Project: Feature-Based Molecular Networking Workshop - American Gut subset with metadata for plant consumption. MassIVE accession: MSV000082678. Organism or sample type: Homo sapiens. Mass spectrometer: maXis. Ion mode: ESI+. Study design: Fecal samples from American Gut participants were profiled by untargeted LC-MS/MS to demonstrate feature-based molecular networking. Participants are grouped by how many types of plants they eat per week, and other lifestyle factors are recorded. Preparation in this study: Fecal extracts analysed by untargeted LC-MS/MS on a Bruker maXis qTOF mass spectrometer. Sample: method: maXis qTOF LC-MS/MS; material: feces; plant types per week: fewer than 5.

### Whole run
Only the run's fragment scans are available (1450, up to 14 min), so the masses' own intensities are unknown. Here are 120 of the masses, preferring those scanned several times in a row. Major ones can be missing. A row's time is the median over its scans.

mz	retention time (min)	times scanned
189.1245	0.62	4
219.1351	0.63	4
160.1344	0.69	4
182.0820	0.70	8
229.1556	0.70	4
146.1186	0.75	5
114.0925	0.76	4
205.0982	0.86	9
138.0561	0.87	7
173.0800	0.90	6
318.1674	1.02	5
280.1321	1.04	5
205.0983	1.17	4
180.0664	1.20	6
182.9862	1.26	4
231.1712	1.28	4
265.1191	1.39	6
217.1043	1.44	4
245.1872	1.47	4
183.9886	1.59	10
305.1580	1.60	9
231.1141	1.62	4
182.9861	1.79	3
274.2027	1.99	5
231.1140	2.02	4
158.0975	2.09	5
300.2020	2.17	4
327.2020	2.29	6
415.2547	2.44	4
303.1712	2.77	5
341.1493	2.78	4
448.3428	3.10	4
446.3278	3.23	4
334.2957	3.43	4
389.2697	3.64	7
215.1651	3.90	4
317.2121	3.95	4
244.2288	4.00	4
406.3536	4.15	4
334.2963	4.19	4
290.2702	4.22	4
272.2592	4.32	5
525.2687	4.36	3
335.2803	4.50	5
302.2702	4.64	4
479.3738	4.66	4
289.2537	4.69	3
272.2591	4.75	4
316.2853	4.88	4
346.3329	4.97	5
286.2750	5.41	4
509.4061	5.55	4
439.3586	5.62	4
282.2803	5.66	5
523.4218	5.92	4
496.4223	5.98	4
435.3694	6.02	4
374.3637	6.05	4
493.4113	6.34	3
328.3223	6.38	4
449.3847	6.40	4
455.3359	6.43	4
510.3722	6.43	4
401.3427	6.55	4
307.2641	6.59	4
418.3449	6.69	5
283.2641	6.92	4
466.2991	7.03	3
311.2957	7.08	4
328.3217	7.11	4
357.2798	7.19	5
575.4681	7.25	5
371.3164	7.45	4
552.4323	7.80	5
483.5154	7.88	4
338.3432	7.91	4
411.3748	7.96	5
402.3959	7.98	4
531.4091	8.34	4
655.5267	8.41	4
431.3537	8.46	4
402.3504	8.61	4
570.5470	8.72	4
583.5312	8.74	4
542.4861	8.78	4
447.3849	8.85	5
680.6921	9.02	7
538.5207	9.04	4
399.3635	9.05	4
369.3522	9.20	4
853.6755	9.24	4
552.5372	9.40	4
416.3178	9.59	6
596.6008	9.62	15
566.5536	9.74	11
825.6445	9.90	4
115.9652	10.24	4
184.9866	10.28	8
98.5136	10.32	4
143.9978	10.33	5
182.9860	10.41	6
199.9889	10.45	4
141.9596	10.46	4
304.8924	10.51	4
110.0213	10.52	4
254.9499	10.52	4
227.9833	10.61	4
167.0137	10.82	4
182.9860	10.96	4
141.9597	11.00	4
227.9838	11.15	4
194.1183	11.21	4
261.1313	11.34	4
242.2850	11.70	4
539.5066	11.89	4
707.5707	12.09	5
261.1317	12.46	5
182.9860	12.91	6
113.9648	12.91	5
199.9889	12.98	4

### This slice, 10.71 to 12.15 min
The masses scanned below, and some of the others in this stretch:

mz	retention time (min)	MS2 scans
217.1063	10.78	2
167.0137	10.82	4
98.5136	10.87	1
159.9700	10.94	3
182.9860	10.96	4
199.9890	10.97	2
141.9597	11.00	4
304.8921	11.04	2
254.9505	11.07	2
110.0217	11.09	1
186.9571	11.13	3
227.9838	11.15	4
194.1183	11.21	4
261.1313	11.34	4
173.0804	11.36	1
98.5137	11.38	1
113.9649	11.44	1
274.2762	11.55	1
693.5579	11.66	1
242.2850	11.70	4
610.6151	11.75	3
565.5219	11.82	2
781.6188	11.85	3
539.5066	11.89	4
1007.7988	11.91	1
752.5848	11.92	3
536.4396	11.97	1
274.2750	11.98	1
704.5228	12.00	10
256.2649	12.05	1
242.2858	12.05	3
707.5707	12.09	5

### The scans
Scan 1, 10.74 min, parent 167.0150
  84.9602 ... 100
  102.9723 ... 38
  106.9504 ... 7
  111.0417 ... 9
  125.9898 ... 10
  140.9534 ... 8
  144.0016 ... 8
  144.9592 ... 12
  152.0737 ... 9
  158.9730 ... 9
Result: Likely inorganic or metal-containing ion. Estimated probability 0.80.

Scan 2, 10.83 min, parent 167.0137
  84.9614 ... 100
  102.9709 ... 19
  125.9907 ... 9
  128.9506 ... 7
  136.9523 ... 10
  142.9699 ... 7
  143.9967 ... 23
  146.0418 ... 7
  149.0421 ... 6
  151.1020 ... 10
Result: Likely inorganic or metal-containing ion. Estimated probability 0.80.

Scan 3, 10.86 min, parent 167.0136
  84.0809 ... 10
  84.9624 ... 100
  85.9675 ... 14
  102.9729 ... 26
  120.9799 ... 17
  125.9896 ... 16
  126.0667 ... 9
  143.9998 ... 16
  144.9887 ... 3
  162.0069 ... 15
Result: Likely inorganic or metal-containing ion. Estimated probability 0.80.

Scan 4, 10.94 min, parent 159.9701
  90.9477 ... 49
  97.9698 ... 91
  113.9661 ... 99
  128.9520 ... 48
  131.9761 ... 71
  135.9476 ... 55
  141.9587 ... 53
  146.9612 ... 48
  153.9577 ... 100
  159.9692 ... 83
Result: Likely inorganic or metal-containing ion. Estimated probability 0.80.

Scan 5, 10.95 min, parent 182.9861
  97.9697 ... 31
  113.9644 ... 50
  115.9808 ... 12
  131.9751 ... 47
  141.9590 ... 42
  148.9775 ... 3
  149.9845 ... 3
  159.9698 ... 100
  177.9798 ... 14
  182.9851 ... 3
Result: Likely inorganic or metal-containing ion. Estimated probability 0.80.

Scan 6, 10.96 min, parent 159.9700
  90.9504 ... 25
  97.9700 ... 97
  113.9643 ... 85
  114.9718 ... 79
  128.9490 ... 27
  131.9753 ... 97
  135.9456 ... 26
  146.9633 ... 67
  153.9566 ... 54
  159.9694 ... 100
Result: Likely inorganic or metal-containing ion. Estimated probability 0.80.

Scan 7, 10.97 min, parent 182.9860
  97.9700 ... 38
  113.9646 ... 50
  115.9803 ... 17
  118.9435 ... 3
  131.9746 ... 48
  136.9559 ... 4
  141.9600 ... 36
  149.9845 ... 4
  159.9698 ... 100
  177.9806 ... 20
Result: Likely inorganic or metal-containing ion. Estimated probability 0.80.

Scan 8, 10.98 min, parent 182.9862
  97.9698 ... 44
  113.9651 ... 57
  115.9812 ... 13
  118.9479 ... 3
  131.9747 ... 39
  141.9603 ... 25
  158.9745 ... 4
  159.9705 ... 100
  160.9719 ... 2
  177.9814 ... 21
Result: Likely inorganic or metal-containing ion. Estimated probability 0.80.

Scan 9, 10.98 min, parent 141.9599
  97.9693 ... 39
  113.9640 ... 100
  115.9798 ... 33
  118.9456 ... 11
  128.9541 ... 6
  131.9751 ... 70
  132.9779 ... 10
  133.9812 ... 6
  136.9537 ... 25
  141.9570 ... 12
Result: Likely inorganic or metal-containing ion. Estimated probability 0.80.

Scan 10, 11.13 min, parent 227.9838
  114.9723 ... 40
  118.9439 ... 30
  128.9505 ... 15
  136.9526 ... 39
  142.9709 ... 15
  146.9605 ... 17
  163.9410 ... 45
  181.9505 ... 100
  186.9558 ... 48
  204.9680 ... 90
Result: Likely inorganic or metal-containing ion. Estimated probability 0.80.

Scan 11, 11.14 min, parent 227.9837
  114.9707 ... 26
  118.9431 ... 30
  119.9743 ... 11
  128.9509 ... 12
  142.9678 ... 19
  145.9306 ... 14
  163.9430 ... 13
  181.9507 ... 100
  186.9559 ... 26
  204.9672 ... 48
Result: Likely inorganic or metal-containing ion. Estimated probability 0.80.

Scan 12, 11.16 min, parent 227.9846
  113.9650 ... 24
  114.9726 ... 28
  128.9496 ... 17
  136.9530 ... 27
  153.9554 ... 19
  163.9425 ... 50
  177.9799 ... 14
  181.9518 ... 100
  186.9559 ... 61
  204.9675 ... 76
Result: Likely inorganic or metal-containing ion. Estimated probability 0.80.

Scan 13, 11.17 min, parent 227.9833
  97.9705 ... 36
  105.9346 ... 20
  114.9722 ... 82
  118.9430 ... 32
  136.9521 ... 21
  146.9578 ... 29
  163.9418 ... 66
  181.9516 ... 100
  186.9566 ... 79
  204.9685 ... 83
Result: Likely inorganic or metal-containing ion. Estimated probability 0.80.

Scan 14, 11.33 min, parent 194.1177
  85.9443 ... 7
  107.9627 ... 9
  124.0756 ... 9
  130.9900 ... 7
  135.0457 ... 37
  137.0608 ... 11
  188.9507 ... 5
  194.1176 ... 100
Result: C11H16NO2+; most likely C11H15NO2 as [M+H]+. No structure assigned. Estimated probability 0.73.
Candidates for C11H15NO2 [M+H]+, with the chance of each: CC(N)C(C)c1ccc2cc1OCO2 (14%) | 1,3-Benzodioxolylbutanamine, CCC(N)Cc1ccc2c(c1)OCO2 (4%) | N-(1,3-benzodioxol-5-ylmethyl)propan-2-amine, CC(C)NCc1ccc2c(c1)OCO2 (3%) | not listed (79%)
Peaks: 124.0756: C7H10NO+ | 135.0457: C8H7O2+ | 137.0608: C8H9O2+ | 194.1176: C11H16NO2+ (precursor)

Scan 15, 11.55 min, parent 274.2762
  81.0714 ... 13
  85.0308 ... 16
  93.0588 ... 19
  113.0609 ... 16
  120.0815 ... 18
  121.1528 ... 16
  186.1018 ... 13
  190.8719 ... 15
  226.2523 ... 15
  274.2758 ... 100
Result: Best ion formula, uncertain: C16H36NO2+. A better scan would help confirm this.

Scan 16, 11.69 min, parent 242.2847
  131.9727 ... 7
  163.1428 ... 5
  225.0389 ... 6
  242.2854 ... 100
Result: The ion is C16H36N+.

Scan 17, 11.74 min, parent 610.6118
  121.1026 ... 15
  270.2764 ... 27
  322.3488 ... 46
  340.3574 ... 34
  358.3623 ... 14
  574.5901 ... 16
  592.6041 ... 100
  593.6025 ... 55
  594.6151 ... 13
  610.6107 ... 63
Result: Mass differences fit H2O to 592.6041, 2 H2O to 574.5901. Low-mass fragments fit 121.1026 C9H13+.

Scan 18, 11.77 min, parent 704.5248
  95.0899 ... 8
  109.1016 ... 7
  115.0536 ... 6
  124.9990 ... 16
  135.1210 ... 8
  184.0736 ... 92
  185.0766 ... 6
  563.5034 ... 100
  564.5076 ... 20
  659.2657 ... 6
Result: Best ion formula, uncertain: C38H75NO8P+. Estimated probability 0.89. Likely class: Glycerophospholipids. A better scan would help confirm this.
Peaks: 109.1016: C8H13+ | 184.0736: C5H15NO4P+ | 563.5034: C36H67O4+

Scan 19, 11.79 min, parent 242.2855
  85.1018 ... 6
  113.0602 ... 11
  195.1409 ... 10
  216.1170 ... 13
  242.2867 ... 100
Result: Best ion formula, uncertain: C16H36N+.

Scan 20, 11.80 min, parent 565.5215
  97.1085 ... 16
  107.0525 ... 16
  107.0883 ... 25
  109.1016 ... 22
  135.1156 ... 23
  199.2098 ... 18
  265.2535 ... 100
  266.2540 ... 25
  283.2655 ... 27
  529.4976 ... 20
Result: The ion is C36H69O4+. Much of the strong signal is not assigned to this ion.

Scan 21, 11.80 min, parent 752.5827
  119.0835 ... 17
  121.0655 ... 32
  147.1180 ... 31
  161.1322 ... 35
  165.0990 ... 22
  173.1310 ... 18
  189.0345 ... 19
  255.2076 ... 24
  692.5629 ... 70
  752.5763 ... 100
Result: Mass differences fit C2H4O2 to 692.5629. Low-mass fragments fit 147.1180 C11H15+.

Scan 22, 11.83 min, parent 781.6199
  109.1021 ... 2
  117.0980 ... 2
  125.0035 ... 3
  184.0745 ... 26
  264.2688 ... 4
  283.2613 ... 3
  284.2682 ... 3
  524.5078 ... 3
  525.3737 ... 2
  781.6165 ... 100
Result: Low-mass fragments fit 109.1021 C8H13+.

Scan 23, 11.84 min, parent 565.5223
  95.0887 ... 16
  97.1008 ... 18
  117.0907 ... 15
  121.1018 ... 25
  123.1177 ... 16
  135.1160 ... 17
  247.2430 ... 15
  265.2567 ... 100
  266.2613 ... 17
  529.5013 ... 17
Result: Best ion formula, uncertain: C36H69O4+. A better scan would help confirm this.

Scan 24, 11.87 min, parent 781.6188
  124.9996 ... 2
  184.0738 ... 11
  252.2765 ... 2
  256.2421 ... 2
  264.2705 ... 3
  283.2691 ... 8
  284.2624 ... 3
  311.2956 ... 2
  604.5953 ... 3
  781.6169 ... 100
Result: No confident match or formula.

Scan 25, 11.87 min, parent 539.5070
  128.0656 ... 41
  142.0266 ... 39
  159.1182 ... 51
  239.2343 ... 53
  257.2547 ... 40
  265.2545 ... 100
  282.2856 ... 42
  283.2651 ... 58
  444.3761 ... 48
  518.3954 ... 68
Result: Low-mass fragments fit 159.1182 C12H15+.

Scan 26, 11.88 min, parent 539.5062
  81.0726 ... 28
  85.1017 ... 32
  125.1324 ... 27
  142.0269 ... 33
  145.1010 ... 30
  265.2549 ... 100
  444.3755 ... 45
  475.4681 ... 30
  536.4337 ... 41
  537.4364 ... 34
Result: Best ion formula, uncertain: C34H67O4+.

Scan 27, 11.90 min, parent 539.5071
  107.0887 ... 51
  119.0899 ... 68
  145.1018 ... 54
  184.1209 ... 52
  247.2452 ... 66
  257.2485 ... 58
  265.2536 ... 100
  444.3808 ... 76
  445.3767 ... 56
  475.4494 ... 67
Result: Low-mass fragments fit 145.1018 C11H13+.

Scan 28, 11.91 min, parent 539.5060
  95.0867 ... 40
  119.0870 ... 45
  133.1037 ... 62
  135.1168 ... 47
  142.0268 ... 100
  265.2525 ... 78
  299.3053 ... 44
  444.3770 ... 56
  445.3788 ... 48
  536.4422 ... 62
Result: Low-mass fragments fit 135.1168 C10H15+, 119.0870 C9H11+, 95.0867 C7H11+.

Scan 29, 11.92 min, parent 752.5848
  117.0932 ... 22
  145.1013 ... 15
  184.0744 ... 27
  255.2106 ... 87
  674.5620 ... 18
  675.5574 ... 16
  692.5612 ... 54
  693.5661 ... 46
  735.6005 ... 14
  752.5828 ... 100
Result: Low-mass fragments fit 145.1013 C11H13+.

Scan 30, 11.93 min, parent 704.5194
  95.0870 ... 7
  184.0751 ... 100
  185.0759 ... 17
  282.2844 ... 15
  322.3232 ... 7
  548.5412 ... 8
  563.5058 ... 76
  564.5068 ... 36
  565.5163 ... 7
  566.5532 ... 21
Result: The ion is C38H75NO8P+. Estimated probability 0.92. Likely class: Glycerophospholipids. A better scan would help confirm this.
Peaks: 95.0870: C7H11+ | 184.0751: C5H15NO4P+ | 548.5412: C36H70NO2+ | 563.5058: C36H67O4+ | 566.5532: C36H72NO3+

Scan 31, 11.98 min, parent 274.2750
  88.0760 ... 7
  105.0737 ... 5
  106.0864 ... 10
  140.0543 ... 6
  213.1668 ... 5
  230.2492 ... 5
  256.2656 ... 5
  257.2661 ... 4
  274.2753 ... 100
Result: The ion is C16H36NO2+. Estimated probability 1.00.
Peaks: 88.0760: C4H10NO+ | 106.0864: C4H12NO2+ | 230.2492: C14H32NO+ | 256.2656: C16H34NO+ | 274.2753: C16H36NO2+ (precursor)

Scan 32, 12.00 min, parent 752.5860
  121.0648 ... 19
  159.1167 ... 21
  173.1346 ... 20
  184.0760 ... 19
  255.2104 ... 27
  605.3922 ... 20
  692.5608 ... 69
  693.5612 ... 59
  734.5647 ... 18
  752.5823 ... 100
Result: Unknown.

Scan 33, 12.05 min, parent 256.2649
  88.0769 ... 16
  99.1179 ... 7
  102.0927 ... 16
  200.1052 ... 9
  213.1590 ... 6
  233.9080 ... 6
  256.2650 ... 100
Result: C16H34NO+; most likely C16H33NO as [M+H]+. No structure assigned. Estimated probability 0.96.
Candidates for C16H33NO [M+H]+, with the chance of each: Palmitamide, CCCCCCCCCCCCCCCC(N)=O (35%) | N-tetradecylacetamide, CCCCCCCCCCCCCCNC(C)=O (8%) | N-(12-methyltridecyl)acetamide, CC(=O)NCCCCCCCCCCCC(C)C (5%) | not listed (52%)
Peaks: 88.0769: C4H10NO+ | 99.1179: C7H15+ | 102.0927: C5H12NO+ | 256.2650: C16H34NO+ (precursor)

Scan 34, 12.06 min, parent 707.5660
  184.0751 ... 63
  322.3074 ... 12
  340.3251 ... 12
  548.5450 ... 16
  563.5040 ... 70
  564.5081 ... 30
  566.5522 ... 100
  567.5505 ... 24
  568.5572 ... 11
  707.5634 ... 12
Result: The ion is C38H80N2O7P+. Estimated probability 0.94. Likely class: Organic phosphoric acids and derivatives.
Peaks: 184.0751: C5H15NO4P+ | 548.5450: C36H70NO2+ | 566.5522: C36H72NO3+ | 567.5505: C35H71N2O3+

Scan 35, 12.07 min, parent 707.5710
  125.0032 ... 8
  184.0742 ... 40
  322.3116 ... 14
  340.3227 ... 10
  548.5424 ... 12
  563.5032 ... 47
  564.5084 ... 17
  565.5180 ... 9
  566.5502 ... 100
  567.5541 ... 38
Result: The ion is C38H80N2O7P+.

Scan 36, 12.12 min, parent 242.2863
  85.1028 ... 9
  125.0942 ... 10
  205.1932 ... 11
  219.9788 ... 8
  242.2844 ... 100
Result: Best ion formula, uncertain: C16H36N+. A better scan would help confirm this.

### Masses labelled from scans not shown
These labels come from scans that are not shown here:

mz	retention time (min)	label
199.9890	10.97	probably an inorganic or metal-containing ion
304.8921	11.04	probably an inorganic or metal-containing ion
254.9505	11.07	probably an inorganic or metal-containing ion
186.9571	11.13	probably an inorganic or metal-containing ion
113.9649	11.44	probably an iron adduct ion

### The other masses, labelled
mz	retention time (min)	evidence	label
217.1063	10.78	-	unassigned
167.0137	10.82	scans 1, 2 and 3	probably an inorganic or metal-containing ion
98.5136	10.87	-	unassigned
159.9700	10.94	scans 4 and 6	probably an inorganic or metal-containing ion
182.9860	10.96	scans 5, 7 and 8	probably an inorganic or metal-containing ion
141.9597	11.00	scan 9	probably an inorganic or metal-containing ion
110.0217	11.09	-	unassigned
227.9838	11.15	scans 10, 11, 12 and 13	probably an inorganic or metal-containing ion
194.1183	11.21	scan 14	probably C11H15NO2 [M+H]+
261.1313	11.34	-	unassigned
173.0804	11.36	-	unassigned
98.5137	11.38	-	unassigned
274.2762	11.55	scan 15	tentatively C16H36NO2+
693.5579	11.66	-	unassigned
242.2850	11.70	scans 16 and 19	probably C16H36N+
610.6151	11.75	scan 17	unassigned
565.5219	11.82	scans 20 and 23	probably C36H69O4+ (the spectrum may be mixed)
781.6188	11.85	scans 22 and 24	unassigned
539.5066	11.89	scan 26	tentatively C34H67O4+
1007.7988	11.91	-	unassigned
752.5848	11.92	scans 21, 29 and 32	unassigned
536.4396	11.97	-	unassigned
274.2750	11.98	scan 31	C16H36NO2+
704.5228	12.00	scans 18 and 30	tentatively C38H75NO8P+
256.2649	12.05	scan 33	probably C16H33NO [M+H]+
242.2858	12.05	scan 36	tentatively C16H36N+
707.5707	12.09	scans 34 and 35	C38H80N2O7P+